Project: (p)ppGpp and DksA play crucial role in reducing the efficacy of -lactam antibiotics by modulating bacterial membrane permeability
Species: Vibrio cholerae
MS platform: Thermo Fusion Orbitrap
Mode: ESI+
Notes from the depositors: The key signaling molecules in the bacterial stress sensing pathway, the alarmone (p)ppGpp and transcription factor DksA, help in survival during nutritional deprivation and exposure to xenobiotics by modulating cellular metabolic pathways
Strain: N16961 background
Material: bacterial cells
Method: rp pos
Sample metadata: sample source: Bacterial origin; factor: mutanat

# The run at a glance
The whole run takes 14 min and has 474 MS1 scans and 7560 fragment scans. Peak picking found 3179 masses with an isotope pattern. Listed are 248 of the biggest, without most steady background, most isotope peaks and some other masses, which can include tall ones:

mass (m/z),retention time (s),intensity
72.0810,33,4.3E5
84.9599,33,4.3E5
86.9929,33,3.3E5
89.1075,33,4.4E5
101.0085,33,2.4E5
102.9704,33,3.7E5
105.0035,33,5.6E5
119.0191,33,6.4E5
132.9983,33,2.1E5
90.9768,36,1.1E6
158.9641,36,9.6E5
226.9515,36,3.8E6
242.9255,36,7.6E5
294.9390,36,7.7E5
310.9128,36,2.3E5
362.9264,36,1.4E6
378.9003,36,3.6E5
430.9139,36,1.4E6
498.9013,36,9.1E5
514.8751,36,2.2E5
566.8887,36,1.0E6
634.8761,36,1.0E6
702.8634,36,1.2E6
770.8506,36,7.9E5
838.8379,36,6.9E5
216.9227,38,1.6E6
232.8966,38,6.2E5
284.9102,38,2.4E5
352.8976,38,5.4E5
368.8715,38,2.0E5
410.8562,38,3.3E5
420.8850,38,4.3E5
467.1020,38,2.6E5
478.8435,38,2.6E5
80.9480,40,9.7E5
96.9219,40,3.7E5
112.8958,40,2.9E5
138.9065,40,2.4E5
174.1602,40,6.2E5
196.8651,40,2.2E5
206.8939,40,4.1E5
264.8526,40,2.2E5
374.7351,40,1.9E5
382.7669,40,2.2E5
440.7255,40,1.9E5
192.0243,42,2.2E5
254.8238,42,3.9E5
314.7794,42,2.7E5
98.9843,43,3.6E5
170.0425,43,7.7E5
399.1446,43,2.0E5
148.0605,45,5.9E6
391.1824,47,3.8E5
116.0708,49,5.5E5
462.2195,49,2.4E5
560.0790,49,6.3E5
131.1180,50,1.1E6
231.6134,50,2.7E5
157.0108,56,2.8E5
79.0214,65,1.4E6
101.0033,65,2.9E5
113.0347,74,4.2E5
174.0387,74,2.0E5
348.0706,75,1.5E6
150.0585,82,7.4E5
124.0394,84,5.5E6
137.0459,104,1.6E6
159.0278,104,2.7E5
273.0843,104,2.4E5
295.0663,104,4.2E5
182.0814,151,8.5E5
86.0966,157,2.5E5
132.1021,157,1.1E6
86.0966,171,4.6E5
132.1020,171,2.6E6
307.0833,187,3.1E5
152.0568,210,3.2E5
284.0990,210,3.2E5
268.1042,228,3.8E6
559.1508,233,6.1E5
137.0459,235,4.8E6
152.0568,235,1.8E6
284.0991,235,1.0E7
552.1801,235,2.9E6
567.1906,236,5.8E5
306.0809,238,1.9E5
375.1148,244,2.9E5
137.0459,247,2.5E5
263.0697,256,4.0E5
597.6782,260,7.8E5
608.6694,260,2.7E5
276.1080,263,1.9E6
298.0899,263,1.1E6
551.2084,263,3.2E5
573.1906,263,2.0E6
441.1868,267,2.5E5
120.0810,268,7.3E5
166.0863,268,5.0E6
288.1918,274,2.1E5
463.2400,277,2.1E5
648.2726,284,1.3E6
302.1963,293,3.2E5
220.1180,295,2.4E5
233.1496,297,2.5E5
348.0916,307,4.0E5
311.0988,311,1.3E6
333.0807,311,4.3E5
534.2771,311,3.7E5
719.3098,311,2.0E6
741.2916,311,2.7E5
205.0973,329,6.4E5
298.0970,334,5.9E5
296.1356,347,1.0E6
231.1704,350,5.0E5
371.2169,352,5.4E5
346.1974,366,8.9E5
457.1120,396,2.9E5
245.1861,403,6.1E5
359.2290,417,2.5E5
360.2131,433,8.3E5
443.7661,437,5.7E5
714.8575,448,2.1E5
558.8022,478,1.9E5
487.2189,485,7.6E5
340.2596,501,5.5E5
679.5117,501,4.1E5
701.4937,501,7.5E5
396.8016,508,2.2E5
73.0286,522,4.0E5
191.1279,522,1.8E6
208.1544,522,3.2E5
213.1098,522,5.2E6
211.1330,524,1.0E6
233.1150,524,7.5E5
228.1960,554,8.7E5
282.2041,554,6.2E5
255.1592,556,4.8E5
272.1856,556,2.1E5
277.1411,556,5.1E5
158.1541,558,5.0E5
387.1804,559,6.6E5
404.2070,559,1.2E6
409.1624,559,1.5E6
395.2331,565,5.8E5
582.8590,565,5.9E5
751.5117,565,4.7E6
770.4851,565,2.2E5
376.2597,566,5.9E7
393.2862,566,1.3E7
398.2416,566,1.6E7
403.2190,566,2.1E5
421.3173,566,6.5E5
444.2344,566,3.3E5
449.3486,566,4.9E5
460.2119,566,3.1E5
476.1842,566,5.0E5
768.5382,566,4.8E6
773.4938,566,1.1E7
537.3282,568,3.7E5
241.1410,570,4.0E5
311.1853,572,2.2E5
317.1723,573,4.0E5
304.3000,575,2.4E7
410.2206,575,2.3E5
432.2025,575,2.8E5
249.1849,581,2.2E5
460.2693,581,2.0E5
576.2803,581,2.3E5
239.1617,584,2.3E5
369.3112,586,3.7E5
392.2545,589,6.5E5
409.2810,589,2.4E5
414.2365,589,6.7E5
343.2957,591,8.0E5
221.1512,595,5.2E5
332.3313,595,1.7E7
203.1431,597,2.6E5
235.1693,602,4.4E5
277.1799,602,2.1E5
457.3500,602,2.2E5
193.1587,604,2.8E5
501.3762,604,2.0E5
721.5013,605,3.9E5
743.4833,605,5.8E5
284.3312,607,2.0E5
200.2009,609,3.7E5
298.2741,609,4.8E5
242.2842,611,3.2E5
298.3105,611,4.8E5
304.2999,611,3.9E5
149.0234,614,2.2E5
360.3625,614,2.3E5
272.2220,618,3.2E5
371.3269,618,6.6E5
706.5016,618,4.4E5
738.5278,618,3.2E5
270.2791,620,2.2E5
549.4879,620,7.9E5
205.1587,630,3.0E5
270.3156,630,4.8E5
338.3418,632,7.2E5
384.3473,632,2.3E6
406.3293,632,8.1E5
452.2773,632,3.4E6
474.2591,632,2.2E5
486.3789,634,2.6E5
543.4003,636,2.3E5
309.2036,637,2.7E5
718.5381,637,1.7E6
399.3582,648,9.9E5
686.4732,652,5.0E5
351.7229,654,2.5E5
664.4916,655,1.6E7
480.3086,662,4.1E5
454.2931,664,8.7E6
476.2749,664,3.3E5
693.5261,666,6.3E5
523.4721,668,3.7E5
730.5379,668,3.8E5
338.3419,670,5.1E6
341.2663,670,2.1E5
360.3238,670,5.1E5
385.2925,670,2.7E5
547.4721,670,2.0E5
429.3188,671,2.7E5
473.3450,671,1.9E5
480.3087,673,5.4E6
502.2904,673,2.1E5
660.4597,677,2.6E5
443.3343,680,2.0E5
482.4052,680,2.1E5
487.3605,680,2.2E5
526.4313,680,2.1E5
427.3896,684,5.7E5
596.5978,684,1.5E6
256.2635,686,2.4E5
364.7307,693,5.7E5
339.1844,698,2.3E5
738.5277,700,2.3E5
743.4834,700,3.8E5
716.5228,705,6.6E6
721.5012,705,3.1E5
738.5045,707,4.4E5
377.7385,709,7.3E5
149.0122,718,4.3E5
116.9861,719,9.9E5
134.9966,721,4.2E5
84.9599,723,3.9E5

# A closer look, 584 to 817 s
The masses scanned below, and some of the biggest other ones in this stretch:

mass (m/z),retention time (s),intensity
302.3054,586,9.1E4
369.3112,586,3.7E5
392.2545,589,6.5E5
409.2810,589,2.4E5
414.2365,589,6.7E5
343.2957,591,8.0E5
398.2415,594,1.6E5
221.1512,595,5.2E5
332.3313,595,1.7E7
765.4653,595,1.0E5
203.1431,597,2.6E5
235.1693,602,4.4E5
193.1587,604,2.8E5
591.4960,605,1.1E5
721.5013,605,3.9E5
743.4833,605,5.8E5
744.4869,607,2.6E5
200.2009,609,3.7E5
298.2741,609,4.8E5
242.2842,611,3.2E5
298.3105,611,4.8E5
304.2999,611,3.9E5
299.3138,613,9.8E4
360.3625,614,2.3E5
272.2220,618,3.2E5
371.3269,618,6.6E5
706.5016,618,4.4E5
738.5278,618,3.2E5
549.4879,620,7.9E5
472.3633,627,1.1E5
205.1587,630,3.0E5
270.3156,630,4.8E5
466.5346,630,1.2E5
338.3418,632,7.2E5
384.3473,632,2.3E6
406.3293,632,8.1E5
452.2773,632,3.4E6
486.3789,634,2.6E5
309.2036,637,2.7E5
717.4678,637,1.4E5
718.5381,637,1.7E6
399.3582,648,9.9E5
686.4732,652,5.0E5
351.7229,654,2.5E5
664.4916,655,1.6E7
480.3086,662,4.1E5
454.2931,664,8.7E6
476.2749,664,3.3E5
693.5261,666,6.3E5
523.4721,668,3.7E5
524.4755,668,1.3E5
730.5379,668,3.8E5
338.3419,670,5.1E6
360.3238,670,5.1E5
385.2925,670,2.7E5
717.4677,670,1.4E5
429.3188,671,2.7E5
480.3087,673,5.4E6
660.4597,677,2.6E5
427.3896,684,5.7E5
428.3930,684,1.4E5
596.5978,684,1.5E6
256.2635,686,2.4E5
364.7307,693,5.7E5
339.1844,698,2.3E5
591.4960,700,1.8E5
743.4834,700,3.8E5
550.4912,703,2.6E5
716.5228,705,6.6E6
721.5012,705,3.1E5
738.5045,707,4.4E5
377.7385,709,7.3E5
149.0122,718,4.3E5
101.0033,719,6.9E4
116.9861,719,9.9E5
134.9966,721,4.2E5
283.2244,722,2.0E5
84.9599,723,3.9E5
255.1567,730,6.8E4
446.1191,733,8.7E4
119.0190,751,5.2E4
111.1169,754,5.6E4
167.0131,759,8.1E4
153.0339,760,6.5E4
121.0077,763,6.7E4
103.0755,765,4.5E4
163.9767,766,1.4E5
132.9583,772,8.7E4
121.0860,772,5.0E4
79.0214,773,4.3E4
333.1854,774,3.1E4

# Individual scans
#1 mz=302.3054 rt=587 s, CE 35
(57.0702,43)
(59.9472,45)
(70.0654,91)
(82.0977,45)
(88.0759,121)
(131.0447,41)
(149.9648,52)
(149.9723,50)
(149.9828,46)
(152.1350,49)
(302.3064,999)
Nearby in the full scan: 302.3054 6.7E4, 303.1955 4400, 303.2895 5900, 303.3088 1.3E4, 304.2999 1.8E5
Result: Tentative composition C18H40NO2+.

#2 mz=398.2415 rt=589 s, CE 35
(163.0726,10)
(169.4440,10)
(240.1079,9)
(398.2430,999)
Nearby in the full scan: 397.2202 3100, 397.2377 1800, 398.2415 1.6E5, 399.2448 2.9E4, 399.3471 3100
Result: Ion formula C21H33N3NaO3+; adduct and structure open. This ion alone may not settle the call.

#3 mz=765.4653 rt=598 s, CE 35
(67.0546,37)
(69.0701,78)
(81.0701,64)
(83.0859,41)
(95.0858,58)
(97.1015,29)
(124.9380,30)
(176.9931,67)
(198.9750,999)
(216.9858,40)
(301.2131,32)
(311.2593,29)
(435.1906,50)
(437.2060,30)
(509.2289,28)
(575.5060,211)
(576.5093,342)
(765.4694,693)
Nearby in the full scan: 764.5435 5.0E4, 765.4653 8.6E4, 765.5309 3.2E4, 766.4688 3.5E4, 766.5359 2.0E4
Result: Small ions: 95.0858 C7H11+, 81.0701 C6H9+, 69.0701 C5H9+.

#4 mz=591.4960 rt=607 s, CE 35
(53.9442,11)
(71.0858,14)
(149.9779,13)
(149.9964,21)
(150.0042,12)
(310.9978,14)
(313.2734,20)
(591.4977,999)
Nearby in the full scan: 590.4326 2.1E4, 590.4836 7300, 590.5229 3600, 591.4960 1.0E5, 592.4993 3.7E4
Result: Ion formula C35H68NaO5+; adduct and structure open. This ion alone may not settle the call.

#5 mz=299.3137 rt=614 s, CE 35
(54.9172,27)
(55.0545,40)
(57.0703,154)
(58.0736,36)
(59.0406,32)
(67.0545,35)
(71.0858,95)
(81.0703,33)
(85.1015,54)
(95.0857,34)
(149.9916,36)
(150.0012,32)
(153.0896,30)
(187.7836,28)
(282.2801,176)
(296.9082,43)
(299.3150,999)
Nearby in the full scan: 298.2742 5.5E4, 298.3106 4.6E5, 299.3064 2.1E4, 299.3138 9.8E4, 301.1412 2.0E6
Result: Ion formula C19H40NO+; adduct and structure open. What was isolated is the M+1 isotope of that ion.

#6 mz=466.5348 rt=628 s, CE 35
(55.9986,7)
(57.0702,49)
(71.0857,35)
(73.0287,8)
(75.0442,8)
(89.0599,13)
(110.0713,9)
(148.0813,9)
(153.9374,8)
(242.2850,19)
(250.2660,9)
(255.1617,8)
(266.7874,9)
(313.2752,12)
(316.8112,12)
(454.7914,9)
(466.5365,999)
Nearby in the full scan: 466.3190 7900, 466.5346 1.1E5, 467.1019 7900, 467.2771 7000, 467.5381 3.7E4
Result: Tentative composition C32H68N+.

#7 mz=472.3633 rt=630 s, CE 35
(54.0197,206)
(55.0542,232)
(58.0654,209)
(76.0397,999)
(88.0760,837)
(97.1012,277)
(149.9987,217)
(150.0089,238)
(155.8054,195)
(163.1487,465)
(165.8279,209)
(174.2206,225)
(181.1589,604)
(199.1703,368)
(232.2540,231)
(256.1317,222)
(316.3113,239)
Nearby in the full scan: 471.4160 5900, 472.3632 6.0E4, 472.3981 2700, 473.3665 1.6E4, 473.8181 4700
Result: Ranked ion formulas (unconfirmed): C26H50NO6+, score 0.78. The first would be C26H49NO6 as [M+H]+. Assuming C26H50NO6+: assigned product ions: 199.1703 C12H23O2+, 181.1589 C12H21O+, 163.1487 C12H19+, 97.1012 C7H13+, 88.0760 C4H10NO+, 76.0397 C2H6NO2+, 58.0654 C3H8N+, 55.0542 C4H7+.

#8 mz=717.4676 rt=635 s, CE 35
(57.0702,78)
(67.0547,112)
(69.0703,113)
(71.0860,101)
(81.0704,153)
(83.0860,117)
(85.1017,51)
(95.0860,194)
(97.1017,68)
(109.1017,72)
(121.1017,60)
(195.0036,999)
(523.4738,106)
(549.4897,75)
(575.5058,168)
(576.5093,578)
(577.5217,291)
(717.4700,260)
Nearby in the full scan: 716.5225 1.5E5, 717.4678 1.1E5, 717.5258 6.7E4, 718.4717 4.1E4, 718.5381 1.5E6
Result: Tentative composition C36H71NaO10P+.
Peaks: 57.0702 C4H9+; 67.0547 C5H7+; 69.0703 C5H9+; 71.0860 C5H11+; 81.0704 C6H9+; 83.0860 C6H11+; 85.1017 C6H13+; 95.0860 C7H11+; 97.1017 C7H13+; 109.1017 C8H13+; 121.1017 C9H13+; 195.0036 C3H9NaO6P+; 717.4700 C36H71NaO10P+ precursor

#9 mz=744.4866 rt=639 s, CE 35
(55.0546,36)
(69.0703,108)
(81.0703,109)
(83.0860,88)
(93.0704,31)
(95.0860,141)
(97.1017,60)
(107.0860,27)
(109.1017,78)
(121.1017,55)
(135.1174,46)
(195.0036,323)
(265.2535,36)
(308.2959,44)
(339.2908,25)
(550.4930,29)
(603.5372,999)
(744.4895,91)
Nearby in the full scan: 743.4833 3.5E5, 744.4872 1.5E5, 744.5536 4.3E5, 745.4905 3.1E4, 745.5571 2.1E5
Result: Ion formula C38H73NaO10P+; adduct and structure open. What was isolated is the M+1 isotope of that ion. The spectrum may be mixed.

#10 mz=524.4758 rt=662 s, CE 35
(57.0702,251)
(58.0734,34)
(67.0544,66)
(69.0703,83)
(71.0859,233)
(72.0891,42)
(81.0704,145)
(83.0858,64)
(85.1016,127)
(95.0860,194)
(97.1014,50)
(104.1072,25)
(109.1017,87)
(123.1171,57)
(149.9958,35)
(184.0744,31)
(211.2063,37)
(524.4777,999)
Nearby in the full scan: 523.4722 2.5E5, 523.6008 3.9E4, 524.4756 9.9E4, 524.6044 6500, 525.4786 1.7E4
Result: Tentative composition C33H63O4+.

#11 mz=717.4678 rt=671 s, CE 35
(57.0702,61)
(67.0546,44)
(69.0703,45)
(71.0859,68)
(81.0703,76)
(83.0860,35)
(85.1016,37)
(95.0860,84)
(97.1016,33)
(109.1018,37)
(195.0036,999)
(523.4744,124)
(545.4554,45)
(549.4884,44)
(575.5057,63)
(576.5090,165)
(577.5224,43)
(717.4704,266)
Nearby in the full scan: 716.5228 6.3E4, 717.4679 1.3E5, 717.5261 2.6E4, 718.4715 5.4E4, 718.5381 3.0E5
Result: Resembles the [M+Na]+ spectrum of PG 32:0 (m/z 745.4990); the precursor differs by -C2H4. That gives C36H71O10P ([M+Na]+). Reads as C2H4 fewer (chain two carbons shorter). The scaffold is a hypothesis.
Peaks: 57.0702 C4H9+; 67.0546 C5H7+; 69.0703 C5H9+; 81.0703 C6H9+; 83.0860 C6H11+; 85.1016 C6H13+; 95.0860 C7H11+; 97.1016 C7H13+; 109.1018 C8H13+; 195.0036 C3H9NaO6P+; 523.4744 C33H63O4+ (C3H8NaO6P lost); 545.4554 C33H62NaO4+ (C3H9O6P lost); 717.4704 C36H71NaO10P+ precursor

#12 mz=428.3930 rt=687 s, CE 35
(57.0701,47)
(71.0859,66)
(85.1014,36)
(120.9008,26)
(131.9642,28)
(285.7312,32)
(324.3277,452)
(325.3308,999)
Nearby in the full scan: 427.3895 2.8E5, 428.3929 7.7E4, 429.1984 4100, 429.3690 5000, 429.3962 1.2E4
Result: Ion formula C25H51N2O3+; adduct and structure open. What was isolated is the M+1 isotope of that ion.

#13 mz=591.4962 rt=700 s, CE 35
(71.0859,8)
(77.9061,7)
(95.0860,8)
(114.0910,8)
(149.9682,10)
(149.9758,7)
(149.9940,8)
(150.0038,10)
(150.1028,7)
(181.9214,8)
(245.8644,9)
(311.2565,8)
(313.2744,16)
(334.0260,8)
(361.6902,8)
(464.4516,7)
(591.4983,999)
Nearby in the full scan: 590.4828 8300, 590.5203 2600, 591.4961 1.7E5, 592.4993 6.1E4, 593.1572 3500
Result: Ion formula C35H68NaO5+; adduct and structure open. This ion alone may not settle the call.

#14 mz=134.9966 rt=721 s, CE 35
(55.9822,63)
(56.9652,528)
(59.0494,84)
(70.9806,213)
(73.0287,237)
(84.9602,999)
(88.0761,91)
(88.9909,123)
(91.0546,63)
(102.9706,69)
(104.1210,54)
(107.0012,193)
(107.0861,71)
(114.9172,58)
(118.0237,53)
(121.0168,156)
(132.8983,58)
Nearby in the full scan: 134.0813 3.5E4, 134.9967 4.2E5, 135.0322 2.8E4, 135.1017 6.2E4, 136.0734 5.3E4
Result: Reads as metal adduct ion.

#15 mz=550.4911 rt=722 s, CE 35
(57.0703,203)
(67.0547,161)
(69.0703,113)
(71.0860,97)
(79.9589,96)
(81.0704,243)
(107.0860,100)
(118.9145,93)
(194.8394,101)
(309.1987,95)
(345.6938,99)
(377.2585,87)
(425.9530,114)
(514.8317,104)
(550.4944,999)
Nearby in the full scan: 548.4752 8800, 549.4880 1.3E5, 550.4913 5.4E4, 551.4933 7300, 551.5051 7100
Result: Tentative composition C35H65O4+.

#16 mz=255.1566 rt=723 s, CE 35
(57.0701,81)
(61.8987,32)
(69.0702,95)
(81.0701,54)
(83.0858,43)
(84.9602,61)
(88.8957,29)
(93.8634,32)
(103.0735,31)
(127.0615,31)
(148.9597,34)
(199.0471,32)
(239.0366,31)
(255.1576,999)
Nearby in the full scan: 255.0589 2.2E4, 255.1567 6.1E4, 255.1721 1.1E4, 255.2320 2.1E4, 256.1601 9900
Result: Ion formula C12H24NaO4+; adduct and structure open. This ion alone may not settle the call. The spectrum may be mixed.

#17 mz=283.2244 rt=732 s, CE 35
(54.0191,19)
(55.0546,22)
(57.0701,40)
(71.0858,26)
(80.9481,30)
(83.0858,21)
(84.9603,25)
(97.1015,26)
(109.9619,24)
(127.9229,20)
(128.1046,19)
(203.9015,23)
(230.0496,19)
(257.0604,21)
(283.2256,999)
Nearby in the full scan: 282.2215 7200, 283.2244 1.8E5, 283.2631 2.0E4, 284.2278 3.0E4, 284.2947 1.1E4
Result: Ion formula C15H32NaO3+; adduct and structure open. This ion alone may not settle the call.

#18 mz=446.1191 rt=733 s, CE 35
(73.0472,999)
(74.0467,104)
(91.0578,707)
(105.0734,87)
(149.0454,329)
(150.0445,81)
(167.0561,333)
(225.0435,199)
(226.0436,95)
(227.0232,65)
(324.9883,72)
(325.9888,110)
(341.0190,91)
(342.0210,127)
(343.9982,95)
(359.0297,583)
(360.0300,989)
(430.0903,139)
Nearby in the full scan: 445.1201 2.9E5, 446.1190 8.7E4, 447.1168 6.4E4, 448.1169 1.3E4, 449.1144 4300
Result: Reads as siloxane background ion.

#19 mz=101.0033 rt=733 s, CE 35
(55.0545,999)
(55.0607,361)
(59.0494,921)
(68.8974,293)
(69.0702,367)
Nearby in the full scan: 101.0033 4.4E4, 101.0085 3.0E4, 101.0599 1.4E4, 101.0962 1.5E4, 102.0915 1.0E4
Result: Ion formula C2H6NaOS+; adduct and structure open. This ion alone may not settle the call. Some main peaks are unassigned, so the spectrum may be mixed. The spectrum may be mixed.

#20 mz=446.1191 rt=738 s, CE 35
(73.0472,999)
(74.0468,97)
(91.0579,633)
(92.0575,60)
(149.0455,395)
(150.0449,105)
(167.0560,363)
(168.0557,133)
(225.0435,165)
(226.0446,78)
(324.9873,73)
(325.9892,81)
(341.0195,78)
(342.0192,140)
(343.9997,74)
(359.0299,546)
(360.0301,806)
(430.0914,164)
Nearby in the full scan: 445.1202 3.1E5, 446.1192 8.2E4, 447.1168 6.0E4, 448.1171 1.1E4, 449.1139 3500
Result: Reads as siloxane background ion.

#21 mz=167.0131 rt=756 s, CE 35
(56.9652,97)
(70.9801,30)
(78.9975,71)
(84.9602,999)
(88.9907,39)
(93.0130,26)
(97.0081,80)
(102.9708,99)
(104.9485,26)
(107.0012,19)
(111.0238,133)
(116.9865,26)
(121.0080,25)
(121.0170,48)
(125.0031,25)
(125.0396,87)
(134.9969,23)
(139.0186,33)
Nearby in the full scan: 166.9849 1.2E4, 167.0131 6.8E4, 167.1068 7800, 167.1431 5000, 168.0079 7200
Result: Likely calcium adduct ion: CaC5H7N2O2+.

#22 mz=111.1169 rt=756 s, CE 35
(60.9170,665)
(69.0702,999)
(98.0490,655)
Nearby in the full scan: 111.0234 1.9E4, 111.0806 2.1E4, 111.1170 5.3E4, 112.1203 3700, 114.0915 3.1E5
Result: Ion formula C8H15+; adduct and structure open.

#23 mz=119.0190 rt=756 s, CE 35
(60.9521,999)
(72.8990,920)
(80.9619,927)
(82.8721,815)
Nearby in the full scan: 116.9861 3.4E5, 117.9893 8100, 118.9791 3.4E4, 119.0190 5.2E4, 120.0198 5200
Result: Reads as inorganic or metal-containing ion.

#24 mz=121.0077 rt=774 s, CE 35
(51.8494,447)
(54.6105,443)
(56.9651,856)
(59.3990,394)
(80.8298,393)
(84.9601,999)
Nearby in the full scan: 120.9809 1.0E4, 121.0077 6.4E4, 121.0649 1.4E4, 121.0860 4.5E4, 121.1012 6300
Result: Reads as inorganic or metal-containing ion. This scan alone may not settle the call. The spectrum may be mixed.

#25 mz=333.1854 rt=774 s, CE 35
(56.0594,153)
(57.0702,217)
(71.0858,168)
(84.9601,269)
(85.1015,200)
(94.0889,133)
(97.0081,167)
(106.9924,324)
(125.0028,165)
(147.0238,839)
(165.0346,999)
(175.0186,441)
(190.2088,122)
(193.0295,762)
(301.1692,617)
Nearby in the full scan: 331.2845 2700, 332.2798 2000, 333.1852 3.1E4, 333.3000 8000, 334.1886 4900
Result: Ranked ion formulas (unconfirmed): C23H25O2+, score 0.81. Assuming C23H25O2+: fragments: 85.1015 C6H13+, 71.0858 C5H11+, 57.0702 C4H9+.

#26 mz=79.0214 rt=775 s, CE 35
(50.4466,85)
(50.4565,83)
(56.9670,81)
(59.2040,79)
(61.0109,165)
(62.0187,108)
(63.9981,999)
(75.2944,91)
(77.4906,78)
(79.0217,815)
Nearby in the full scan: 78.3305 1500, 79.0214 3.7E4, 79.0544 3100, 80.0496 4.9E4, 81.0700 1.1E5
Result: Best structure, with high confidence: Dimethyl sulfoxide, C[S+](C)[O-] (C2H6OS, [M+H]+).
Ranked candidates for C2H6OS [M+H]+: Dimethyl sulfoxide, C[S+](C)[O-] (0.90); not listed (0.10)
Peaks: 61.0109 C2H5S+ (H2O lost); 79.0217 C2H7OS+ precursor

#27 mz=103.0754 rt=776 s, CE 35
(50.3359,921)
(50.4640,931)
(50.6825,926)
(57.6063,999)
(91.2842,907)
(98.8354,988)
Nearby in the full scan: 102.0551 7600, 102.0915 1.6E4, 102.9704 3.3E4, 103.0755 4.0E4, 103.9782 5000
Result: Tentative composition C5H11O2+. This scan alone may not settle the call. Some main peaks are unassigned, so the spectrum may be mixed.

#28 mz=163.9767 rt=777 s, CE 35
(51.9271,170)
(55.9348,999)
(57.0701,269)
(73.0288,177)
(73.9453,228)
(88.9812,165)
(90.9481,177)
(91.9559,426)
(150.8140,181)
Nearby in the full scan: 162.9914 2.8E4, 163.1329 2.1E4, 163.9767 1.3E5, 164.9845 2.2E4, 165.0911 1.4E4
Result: Reads as inorganic or metal-containing ion.

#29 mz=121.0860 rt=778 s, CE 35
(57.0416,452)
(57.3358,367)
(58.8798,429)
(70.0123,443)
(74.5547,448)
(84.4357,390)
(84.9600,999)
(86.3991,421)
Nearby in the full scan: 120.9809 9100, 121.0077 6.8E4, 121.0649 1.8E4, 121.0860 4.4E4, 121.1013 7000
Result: Tentative composition C5H13O3+. Some main peaks are unassigned, so the spectrum may be mixed. The spectrum may be mixed.

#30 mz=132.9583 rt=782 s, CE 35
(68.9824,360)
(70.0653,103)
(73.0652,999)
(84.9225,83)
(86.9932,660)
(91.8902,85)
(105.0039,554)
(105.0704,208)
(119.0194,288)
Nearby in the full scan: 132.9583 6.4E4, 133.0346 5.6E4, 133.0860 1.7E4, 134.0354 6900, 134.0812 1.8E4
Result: Not annotated. The spectrum may be mixed.

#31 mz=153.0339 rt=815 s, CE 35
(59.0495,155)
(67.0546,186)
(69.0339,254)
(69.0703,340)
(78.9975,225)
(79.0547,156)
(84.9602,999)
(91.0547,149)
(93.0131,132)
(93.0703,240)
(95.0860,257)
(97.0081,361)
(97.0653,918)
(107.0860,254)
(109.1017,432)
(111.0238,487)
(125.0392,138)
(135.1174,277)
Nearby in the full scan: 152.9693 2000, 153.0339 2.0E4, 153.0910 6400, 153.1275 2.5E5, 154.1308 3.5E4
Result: Losses from the precursor: C2H2O to 111.0238. Small ions: 91.0547 C7H7+, 79.0547 C6H7+, 59.0495 C3H7O+. The spectrum may be mixed.

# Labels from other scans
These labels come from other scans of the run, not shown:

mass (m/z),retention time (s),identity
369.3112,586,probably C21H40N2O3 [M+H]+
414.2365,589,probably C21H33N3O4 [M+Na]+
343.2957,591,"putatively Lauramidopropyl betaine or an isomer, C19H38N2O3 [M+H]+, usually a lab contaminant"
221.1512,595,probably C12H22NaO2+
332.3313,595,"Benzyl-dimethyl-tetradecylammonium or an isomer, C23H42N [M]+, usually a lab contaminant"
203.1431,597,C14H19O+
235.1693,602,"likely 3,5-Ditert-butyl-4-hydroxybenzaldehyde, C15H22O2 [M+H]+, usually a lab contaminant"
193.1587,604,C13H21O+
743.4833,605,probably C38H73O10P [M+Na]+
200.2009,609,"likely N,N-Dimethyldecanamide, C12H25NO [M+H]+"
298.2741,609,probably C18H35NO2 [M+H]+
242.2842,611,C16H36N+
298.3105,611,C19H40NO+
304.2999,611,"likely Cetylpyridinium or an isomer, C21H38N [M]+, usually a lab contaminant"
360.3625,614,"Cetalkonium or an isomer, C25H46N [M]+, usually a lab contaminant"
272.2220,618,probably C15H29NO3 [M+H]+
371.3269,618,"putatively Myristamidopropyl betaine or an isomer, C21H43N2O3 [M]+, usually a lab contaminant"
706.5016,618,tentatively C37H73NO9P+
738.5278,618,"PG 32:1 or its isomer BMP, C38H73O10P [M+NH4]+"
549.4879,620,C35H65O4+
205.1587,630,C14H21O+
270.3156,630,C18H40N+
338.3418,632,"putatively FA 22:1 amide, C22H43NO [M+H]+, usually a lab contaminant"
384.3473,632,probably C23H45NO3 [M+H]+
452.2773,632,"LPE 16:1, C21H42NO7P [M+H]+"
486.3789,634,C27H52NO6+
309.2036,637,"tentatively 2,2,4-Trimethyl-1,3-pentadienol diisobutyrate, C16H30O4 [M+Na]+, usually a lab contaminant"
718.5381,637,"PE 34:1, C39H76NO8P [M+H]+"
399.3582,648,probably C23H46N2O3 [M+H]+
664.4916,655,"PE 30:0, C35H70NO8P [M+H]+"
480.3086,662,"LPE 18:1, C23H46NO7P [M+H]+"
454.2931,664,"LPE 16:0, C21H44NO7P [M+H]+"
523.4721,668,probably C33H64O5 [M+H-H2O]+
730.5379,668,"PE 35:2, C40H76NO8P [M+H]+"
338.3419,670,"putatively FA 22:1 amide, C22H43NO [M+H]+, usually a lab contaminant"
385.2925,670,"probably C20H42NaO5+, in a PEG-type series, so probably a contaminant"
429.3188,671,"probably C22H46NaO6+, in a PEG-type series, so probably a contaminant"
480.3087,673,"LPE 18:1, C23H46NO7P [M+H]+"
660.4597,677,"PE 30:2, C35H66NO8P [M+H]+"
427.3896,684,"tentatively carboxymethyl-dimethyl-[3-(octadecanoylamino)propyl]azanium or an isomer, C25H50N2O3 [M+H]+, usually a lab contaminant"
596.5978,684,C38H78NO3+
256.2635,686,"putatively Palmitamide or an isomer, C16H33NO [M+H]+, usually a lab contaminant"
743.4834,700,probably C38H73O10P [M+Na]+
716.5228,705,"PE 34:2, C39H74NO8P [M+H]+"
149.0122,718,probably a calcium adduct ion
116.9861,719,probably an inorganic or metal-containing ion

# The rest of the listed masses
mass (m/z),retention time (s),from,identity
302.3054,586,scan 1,tentatively C18H40NO2+
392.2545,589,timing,probably [M+H]+ of the molecule that gives 414.2365 (C21H33N3O4)
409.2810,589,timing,probably [M+NH4]+ of the molecule that gives 414.2365 (C21H33N3O4)
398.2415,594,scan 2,probably C21H33N3NaO3+
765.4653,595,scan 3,no label
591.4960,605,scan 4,probably C35H68NaO5+
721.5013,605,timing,probably [M+H]+ of the molecule that gives 743.4833 (C38H73O10P)
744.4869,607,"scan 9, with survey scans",probably an isotope peak of 743.4833
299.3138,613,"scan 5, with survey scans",probably an isotope peak of 298.3105
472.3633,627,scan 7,no label
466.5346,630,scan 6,tentatively C32H68N+
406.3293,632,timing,probably [M+Na]+ of the molecule that gives 384.3473 (C23H45NO3)
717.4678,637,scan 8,tentatively C36H71NaO10P+
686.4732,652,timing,probably [M+Na]+ of the molecule that gives 664.4916 (PE 30:0)
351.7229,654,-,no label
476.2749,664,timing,probably [M+Na]+ of the molecule that gives 454.2931 (LPE 16:0)
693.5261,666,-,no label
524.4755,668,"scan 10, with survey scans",probably an isotope peak of 523.4721
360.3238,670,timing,"probably [M+Na]+ of the molecule that gives 338.3419 (putatively FA 22:1 amide), usually a lab contaminant"
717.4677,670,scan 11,probably C36H71O10P [M+Na]+
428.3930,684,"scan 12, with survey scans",probably an isotope peak of 427.3896
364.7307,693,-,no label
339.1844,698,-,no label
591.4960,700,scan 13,probably C35H68NaO5+
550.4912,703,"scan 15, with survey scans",probably an isotope peak of 549.4879
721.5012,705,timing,probably [M+H]+ of the molecule that gives 743.4834 (C38H73O10P)
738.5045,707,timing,probably [M+Na]+ of the molecule that gives 716.5228 (PE 34:2)
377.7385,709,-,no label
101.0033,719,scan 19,probably C2H6NaOS+ (the spectrum may be mixed)
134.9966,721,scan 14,probably a metal adduct ion
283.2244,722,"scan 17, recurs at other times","probably C15H32NaO3+ (perhaps background, or a peak's tail)"
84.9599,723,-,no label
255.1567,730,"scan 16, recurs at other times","probably C12H24NaO4+ (the spectrum may be mixed) (perhaps background, or a peak's tail)"
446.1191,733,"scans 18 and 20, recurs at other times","probably a siloxane background ion (perhaps background, or a peak's tail)"
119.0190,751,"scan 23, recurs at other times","probably an inorganic or metal-containing ion (perhaps background, or a peak's tail)"
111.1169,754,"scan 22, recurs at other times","probably C8H15+ (perhaps background, or a peak's tail)"
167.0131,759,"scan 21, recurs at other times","probably a calcium adduct ion (perhaps background, or a peak's tail)"
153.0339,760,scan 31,no label
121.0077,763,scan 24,probably an inorganic or metal-containing ion
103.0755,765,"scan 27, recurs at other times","tentatively C5H11O2+ (the spectrum may be mixed) (perhaps background, or a peak's tail)"
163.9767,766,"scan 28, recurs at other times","probably an inorganic or metal-containing ion (perhaps background, or a peak's tail)"
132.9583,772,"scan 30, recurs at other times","no label (perhaps background, or a peak's tail)"
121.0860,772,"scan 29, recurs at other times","tentatively C5H13O3+ (the spectrum may be mixed) (perhaps background, or a peak's tail)"
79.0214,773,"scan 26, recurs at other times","Dimethyl sulfoxide, C2H6OS [M+H]+, usually a lab contaminant (perhaps background, or a peak's tail)"
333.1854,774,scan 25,no label

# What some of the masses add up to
- At 589 s, 3 masses probably come from one molecule, C21H33N3O4: 414.2365 [M+Na]+, 392.2545 [M+H]+ and 409.2810 [M+NH4]+.
- At 605 s, 2 masses probably come from one molecule, C38H73O10P: 743.4833 [M+Na]+ and 721.5013 [M+H]+.
- At 632 s, 2 masses probably come from one molecule, C23H45NO3: 384.3473 [M+H]+ and 406.3293 [M+Na]+.
- At 655 s, 2 masses probably come from one molecule, PE 30:0 (C35H70NO8P): 664.4916 [M+H]+ and 686.4732 [M+Na]+.
- At 664 s, 2 masses probably come from one molecule, LPE 16:0 (C21H44NO7P): 454.2931 [M+H]+ and 476.2749 [M+Na]+.
- At 670 s, 2 masses probably come from one molecule, putatively FA 22:1 amide (C22H43NO), usually a lab contaminant: 338.3419 [M+H]+ and 360.3238 [M+Na]+.
- At 700 s, 2 masses probably come from one molecule, C38H73O10P: 743.4834 [M+Na]+ and 721.5012 [M+H]+.
- At 705 s, 2 masses probably come from one molecule, PE 34:2 (C39H74NO8P): 716.5228 [M+H]+ and 738.5045 [M+Na]+.